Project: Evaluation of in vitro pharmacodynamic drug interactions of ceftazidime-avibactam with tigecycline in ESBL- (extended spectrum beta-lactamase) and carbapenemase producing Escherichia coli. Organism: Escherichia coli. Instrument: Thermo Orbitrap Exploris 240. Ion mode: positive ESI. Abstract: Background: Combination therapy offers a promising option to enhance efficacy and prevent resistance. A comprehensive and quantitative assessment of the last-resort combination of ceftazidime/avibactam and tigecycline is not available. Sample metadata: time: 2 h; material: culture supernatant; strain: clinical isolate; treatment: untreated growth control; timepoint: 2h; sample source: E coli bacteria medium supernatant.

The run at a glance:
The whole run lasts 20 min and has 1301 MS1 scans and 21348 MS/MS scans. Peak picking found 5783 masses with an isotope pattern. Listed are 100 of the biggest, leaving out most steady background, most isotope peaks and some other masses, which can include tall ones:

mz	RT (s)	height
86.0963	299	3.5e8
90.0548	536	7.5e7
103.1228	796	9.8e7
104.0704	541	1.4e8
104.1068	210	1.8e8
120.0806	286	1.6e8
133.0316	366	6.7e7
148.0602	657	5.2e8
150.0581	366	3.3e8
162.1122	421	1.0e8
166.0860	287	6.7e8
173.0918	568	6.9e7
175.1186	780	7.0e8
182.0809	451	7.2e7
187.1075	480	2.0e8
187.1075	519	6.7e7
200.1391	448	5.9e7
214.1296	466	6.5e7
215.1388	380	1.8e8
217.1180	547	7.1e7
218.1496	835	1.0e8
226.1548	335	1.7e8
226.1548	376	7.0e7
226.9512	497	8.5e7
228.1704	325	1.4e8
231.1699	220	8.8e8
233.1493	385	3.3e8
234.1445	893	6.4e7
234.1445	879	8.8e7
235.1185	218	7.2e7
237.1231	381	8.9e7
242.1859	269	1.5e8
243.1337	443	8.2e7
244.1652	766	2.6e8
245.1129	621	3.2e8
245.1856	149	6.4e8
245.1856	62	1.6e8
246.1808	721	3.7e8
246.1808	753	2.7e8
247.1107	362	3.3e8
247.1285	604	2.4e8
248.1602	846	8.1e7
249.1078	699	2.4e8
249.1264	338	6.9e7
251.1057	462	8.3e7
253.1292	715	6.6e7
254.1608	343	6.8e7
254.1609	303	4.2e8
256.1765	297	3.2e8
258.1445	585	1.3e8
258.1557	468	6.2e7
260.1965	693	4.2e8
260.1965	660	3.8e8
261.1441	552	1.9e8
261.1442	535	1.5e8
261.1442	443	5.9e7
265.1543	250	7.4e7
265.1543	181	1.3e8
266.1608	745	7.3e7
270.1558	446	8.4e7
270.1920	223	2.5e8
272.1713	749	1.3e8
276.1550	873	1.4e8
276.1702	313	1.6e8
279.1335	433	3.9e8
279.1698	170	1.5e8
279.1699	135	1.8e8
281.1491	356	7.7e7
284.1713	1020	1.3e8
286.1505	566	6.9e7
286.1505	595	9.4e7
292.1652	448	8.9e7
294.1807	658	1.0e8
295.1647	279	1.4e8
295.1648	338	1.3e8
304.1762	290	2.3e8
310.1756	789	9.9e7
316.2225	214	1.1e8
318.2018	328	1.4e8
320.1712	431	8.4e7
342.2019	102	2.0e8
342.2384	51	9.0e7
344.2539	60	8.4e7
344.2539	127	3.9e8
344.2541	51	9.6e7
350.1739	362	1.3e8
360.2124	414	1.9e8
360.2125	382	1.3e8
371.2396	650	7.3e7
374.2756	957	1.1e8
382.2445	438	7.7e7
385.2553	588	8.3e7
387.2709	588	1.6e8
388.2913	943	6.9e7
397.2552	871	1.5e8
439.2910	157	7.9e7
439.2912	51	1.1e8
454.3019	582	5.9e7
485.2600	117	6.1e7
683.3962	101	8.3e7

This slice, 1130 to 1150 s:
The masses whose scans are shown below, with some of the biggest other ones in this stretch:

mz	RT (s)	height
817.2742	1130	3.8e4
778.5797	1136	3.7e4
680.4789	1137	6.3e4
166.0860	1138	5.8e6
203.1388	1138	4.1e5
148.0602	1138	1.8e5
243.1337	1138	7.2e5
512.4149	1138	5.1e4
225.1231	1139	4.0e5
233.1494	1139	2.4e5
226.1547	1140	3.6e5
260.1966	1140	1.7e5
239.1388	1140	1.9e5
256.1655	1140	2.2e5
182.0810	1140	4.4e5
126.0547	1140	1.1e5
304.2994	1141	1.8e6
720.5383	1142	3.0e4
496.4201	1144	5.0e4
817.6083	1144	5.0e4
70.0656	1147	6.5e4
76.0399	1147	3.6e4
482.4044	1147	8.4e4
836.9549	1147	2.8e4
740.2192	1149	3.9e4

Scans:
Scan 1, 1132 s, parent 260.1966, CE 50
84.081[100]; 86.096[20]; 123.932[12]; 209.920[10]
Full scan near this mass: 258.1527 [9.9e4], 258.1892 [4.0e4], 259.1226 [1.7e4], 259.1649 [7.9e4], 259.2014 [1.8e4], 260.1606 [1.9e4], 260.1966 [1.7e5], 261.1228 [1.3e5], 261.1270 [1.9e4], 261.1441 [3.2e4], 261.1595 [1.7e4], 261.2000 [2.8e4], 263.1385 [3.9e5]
Composition C12H26N3O3+; not identified further.
Peak formulas, by exact mass: 84.081 = C5H10N+ | 86.096 = C5H12N+

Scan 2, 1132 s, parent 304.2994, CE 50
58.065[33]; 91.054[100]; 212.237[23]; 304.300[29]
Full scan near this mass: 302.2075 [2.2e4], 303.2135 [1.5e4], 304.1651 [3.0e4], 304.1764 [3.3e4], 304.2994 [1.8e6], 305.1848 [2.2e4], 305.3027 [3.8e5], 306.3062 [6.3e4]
Composition C21H38N+; not identified further.
Peak formulas, by exact mass: 58.065 = C3H8N+ | 91.054 = C7H7+ | 212.237 = C14H30N+ loss of C7H8 | 304.300 = precursor

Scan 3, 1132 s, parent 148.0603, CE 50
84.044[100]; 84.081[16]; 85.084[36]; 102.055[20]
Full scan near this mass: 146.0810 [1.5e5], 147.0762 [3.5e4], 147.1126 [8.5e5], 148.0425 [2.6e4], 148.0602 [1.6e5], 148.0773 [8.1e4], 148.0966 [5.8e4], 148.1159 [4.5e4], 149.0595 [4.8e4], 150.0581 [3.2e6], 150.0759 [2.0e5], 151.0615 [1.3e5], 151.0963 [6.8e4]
Ion C5H10NO4+, likely [M+H]+ of C5H9NO4; structure open.
Peak formulas, by exact mass: 84.044 = C4H6NO+ loss of CH2O2 + H2O | 102.055 = C4H8NO2+ loss of CH2O2

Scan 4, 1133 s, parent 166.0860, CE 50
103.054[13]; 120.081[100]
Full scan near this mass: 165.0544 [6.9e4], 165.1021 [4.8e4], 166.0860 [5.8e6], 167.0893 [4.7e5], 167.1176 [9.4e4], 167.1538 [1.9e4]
Level 2: Phenylalanine | C9H11NO2 | [M+H]+ | C(c1ccccc1)C(N)C(=O)O.
Peak formulas, by exact mass: 103.054 = C8H7+ loss of CH5NO2 | 120.081 = C8H10N+ loss of CH2O2

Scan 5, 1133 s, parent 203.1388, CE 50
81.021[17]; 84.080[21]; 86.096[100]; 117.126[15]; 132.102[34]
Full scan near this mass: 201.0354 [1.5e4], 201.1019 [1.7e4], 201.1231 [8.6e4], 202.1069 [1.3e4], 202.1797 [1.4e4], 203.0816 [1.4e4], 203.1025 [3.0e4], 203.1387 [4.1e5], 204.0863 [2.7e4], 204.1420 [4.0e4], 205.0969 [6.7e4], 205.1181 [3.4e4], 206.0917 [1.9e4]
Ion C9H19N2O3+, likely [M+H]+ of C9H18N2O3; structure open.
Peak formulas, by exact mass: 81.021 = C4H3NO+• | 84.080 = C5H10N+ | 86.096 = C5H12N+ | 117.126 = C7H17O+ loss of C2H2N2O2 | 132.102 = C6H14NO2+ loss of C3H5NO

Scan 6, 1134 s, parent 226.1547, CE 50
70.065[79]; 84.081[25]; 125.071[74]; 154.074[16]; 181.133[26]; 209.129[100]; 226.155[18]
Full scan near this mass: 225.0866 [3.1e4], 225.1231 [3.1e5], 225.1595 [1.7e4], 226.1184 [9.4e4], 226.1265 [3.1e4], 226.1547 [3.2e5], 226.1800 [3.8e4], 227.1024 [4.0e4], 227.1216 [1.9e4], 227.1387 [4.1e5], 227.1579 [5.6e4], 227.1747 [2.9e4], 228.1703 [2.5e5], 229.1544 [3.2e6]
Composition C11H20N3O2+; not identified further.
Peak formulas, by exact mass: 70.065 = C4H8N+ | 84.081 = C5H10N+ | 125.071 = C6H9N2O+ | 154.074 = C7H10N2O2+• | 181.133 = C10H17N2O+ loss of CH3NO | 209.129 = C11H17N2O2+ loss of NH3 | 226.155 = precursor

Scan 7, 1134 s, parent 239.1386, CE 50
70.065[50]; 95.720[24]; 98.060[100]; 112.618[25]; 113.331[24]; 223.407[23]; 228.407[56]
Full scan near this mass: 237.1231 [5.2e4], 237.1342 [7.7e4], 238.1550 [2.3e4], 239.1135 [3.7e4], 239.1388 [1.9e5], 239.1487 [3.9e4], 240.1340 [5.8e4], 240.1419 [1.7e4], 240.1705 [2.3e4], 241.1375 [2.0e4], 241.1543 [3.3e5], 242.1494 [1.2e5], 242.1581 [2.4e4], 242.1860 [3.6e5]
Composition C12H19N2O3+; not identified further. Much of the strong signal is not assigned to this ion.

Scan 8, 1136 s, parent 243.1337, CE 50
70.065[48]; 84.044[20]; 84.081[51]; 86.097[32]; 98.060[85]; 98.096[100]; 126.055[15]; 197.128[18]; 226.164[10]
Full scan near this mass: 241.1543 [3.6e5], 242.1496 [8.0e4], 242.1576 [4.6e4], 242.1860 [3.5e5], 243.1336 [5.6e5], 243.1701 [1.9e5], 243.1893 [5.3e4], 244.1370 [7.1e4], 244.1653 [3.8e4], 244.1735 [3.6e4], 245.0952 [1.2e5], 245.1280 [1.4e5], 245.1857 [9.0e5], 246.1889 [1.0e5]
Composition C11H19N2O4+; not identified further.
Peak formulas, by exact mass: 70.065 = C4H8N+ | 84.044 = C4H6NO+ | 84.081 = C5H10N+ | 86.097 = C5H12N+ | 98.060 = C5H8NO+ | 98.096 = C6H12N+ | 126.055 = C6H8NO2+ | 197.128 = C10H17N2O2+ loss of CH2O2

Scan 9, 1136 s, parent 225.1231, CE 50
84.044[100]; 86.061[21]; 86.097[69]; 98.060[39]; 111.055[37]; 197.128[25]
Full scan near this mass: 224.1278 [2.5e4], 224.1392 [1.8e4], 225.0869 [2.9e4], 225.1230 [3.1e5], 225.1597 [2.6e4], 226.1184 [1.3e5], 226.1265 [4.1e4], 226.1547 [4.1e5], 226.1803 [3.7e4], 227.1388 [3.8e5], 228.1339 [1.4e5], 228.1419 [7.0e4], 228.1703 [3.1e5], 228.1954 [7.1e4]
Composition C11H17N2O3+; not identified further.
Peak formulas, by exact mass: 84.044 = C4H6NO+ | 86.061 = C4H8NO+ | 86.097 = C5H12N+ | 98.060 = C5H8NO+ | 111.055 = C5H7N2O+ | 197.128 = C10H17N2O2+ loss of CO

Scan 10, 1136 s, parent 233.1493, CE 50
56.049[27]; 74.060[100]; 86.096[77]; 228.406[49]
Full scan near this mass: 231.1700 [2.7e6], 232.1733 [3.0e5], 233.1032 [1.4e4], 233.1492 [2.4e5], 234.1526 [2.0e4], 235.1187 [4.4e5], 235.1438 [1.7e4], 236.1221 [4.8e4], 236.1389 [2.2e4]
Ion C10H21N2O4+, likely [M+H]+ of C10H20N2O4; structure open.
Chance of each structure for C10H20N2O4 [M+H]+: Threonylleucine, CC(C)CC(NC(=O)C(N)C(C)O)C(=O)O: 0.11 | Thr-Ile, CCC(C)C(NC(=O)C(N)C(C)O)C(=O)O: 0.05 | something else: 0.84
Peak formulas, by exact mass: 56.049 = C3H6N+ | 74.060 = C3H8NO+ | 86.096 = C5H12N+

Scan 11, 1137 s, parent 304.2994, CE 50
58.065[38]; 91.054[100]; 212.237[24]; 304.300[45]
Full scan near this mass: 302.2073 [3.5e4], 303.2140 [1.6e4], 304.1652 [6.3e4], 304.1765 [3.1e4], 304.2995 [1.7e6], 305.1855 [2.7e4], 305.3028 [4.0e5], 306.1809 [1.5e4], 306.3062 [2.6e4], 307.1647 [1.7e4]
[M]+ of C21H38N: Benzododecinium, CCCCCCCCCCCC[N+](C)(C)Cc1ccccc1, or an isomer much like it.
Peak formulas, by exact mass: 58.065 = C3H8N+ | 91.054 = C7H7+ | 212.237 = C14H30N+ loss of C7H8 | 304.300 = precursor

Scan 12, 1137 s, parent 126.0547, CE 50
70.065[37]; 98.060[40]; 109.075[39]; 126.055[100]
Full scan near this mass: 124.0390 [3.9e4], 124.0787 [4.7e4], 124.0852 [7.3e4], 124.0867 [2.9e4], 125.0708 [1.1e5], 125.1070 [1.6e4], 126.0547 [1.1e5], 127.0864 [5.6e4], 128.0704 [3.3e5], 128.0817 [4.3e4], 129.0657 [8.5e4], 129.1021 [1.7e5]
Composition C6H8NO2+; not identified further.
Peak formulas, by exact mass: 70.065 = C4H8N+ loss of C2O2 | 98.060 = C5H8NO+ loss of CO | 126.055 = precursor

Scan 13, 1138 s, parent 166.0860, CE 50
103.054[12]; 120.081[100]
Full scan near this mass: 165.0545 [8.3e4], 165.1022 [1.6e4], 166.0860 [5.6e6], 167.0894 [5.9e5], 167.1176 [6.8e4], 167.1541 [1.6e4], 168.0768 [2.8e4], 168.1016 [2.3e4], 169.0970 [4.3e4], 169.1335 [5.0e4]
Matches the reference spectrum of Phenylalanine. Formula C9H11NO2, ion [M+H]+, structure NC(Cc1ccccc1)C(=O)O.
Peak formulas, by exact mass: 103.054 = C8H7+ loss of CH5NO2 | 120.081 = C8H10N+ loss of CH2O2

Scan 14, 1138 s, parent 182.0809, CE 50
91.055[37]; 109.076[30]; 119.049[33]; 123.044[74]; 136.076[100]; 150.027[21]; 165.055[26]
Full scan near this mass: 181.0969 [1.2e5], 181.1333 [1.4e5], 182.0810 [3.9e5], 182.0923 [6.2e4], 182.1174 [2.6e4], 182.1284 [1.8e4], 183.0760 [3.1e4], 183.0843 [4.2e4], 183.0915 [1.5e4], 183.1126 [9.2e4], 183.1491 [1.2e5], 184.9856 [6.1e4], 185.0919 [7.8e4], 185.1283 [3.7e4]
Tyrosine, C9H11NO3, [M+H]+, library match (level 2). SMILES NC(Cc1ccc(O)cc1)C(=O)O.
Peak formulas, by exact mass: 91.055 = C7H7+ loss of C2H5NO3 | 119.049 = C8H7O+ loss of CH5NO2 | 123.044 = C7H7O2+ loss of C2H5NO | 136.076 = C8H10NO+ loss of CH2O2 | 165.055 = C9H9O3+ loss of NH3

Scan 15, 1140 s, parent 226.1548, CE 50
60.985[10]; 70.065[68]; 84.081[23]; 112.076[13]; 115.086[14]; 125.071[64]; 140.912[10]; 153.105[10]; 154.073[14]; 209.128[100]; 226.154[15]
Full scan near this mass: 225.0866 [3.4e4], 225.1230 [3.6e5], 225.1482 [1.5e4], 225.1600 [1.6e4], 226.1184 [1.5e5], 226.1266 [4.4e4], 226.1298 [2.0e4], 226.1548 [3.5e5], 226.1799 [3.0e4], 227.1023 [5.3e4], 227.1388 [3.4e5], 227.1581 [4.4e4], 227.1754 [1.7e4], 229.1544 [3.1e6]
Ion C11H20N3O2+, likely [M+H]+ of C11H19N3O2; structure open. Likely class: Carboxylic acids and derivatives.
Peak formulas, by exact mass: 70.065 = C4H8N+ | 84.081 = C5H10N+ | 112.076 = C6H10NO+ | 115.086 = C5H11N2O+ | 125.071 = C6H9N2O+ | 154.073 = C7H10N2O2+• | 209.128 = C11H17N2O2+ loss of NH3 | 226.154 = precursor

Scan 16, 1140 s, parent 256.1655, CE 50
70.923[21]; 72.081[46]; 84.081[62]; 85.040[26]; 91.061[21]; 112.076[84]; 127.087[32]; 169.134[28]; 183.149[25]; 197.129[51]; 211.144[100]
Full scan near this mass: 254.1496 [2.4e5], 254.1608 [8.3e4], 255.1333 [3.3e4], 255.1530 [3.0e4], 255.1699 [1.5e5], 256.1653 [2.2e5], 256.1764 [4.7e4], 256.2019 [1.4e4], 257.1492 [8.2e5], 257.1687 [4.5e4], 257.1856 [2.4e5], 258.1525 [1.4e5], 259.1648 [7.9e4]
Composition C12H22N3O3+; not identified further.
Peak formulas, by exact mass: 72.081 = C4H10N+ | 84.081 = C5H10N+ | 85.040 = C3H5N2O+ | 112.076 = C6H10NO+ | 127.087 = C6H11N2O+ | 169.134 = C9H17N2O+ loss of C3H5NO2 | 183.149 = C10H19N2O+ loss of C2H3NO2 | 197.129 = C10H17N2O2+ loss of C2H5NO | 211.144 = C11H19N2O2+ loss of CH3NO

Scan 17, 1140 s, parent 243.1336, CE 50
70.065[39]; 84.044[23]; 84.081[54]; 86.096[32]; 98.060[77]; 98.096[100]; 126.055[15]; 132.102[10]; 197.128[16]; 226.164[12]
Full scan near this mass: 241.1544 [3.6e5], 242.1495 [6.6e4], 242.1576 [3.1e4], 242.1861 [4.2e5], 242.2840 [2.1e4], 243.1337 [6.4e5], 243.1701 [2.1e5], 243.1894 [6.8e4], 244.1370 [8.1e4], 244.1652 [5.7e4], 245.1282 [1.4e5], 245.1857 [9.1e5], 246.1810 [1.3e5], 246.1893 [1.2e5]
Composition C11H19N2O4+; not identified further.
Peak formulas, by exact mass: 70.065 = C4H8N+ | 84.044 = C4H6NO+ | 84.081 = C5H10N+ | 86.096 = C5H12N+ | 98.060 = C5H8NO+ | 98.096 = C6H12N+ | 126.055 = C6H8NO2+ | 132.102 = C6H14NO2+ | 197.128 = C10H17N2O2+ loss of CH2O2

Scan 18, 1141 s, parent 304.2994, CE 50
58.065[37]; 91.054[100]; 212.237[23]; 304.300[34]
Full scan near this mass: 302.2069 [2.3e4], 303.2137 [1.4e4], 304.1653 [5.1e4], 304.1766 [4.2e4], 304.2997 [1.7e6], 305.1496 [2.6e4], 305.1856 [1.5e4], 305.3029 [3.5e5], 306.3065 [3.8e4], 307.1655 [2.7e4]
C21H38N, seen as [M]+. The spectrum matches Benzododecinium, C(CCC)CCCCCCCC[N+](C)(C)Cc1ccccc1 (MSI level 2). Chain isomers are possible.
Peak formulas, by exact mass: 58.065 = C3H8N+ | 91.054 = C7H7+ | 212.237 = C14H30N+ loss of C7H8 | 304.300 = precursor

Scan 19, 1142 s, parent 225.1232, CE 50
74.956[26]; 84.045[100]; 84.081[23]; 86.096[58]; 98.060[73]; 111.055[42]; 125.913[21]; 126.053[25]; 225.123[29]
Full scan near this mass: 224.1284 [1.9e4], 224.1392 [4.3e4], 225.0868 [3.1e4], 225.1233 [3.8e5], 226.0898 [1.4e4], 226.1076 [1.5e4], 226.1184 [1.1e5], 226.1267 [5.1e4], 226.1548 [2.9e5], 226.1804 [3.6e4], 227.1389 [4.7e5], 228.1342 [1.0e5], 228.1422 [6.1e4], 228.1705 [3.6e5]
Composition C11H17N2O3+; not identified further.
Peak formulas, by exact mass: 84.045 = C4H6NO+ | 84.081 = C5H10N+ | 86.096 = C5H12N+ | 98.060 = C5H8NO+ | 111.055 = C5H7N2O+ | 225.123 = precursor

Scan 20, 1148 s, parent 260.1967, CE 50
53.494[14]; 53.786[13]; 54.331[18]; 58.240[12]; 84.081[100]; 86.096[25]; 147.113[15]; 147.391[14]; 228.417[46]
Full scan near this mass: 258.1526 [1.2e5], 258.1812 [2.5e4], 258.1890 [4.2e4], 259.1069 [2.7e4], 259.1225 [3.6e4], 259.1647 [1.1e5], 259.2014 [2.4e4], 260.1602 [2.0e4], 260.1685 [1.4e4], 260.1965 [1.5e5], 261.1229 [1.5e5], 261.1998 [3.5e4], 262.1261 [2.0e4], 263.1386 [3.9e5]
Ion C12H26N3O3+, likely [M+H]+ of C12H25N3O3; structure open. Likely class: Carboxylic acids and derivatives.
Chance of each structure for C12H25N3O3 [M+H]+: leucyllysine, CC(C)CC(N)C(=O)NC(CCCCN)C(=O)O: 0.04 | H-Lys-Leu-OH, CC(C)CC(NC(=O)C(N)CCCCN)C(=O)O: 0.03 | Lysyl-Isoleucine, CCC(C)C(NC(=O)C(N)CCCCN)C(=O)O: 0.03 | something else: 0.90
Peak formulas, by exact mass: 84.081 = C5H10N+ | 86.096 = C5H12N+ | 147.113 = C6H15N2O2+

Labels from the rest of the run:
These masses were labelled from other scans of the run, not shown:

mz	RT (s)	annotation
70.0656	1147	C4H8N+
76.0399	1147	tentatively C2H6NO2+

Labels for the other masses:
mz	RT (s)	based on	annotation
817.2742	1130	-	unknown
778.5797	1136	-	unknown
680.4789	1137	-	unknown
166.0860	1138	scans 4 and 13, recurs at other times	putatively Phenylalanine, C9H11NO2 [M+H]+ (perhaps background, or a peak's tail)
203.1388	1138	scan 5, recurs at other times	probably C9H18N2O3 [M+H]+ (perhaps background, or a peak's tail)
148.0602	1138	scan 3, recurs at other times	probably C5H9NO4 [M+H]+ (perhaps background, or a peak's tail)
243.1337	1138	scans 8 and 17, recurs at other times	C11H19N2O4+ (perhaps background, or a peak's tail)
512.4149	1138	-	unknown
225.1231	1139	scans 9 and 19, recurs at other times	C11H17N2O3+ (perhaps background, or a peak's tail)
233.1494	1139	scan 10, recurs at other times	probably C10H20N2O4 [M+H]+ (perhaps background, or a peak's tail)
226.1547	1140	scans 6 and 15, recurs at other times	probably C11H19N3O2 [M+H]+ (perhaps background, or a peak's tail)
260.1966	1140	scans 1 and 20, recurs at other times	probably C12H25N3O3 [M+H]+ (perhaps background, or a peak's tail)
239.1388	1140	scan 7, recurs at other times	probably C12H19N2O3+ (the spectrum may be mixed) (perhaps background, or a peak's tail)
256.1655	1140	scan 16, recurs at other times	C12H22N3O3+ (perhaps background, or a peak's tail)
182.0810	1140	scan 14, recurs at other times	putatively Tyrosine, C9H11NO3 [M+H]+ (perhaps background, or a peak's tail)
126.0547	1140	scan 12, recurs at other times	C6H8NO2+ (perhaps background, or a peak's tail)
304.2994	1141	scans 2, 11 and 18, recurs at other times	Benzododecinium or an isomer, C21H38N [M]+, usually a lab contaminant (perhaps background, or a peak's tail)
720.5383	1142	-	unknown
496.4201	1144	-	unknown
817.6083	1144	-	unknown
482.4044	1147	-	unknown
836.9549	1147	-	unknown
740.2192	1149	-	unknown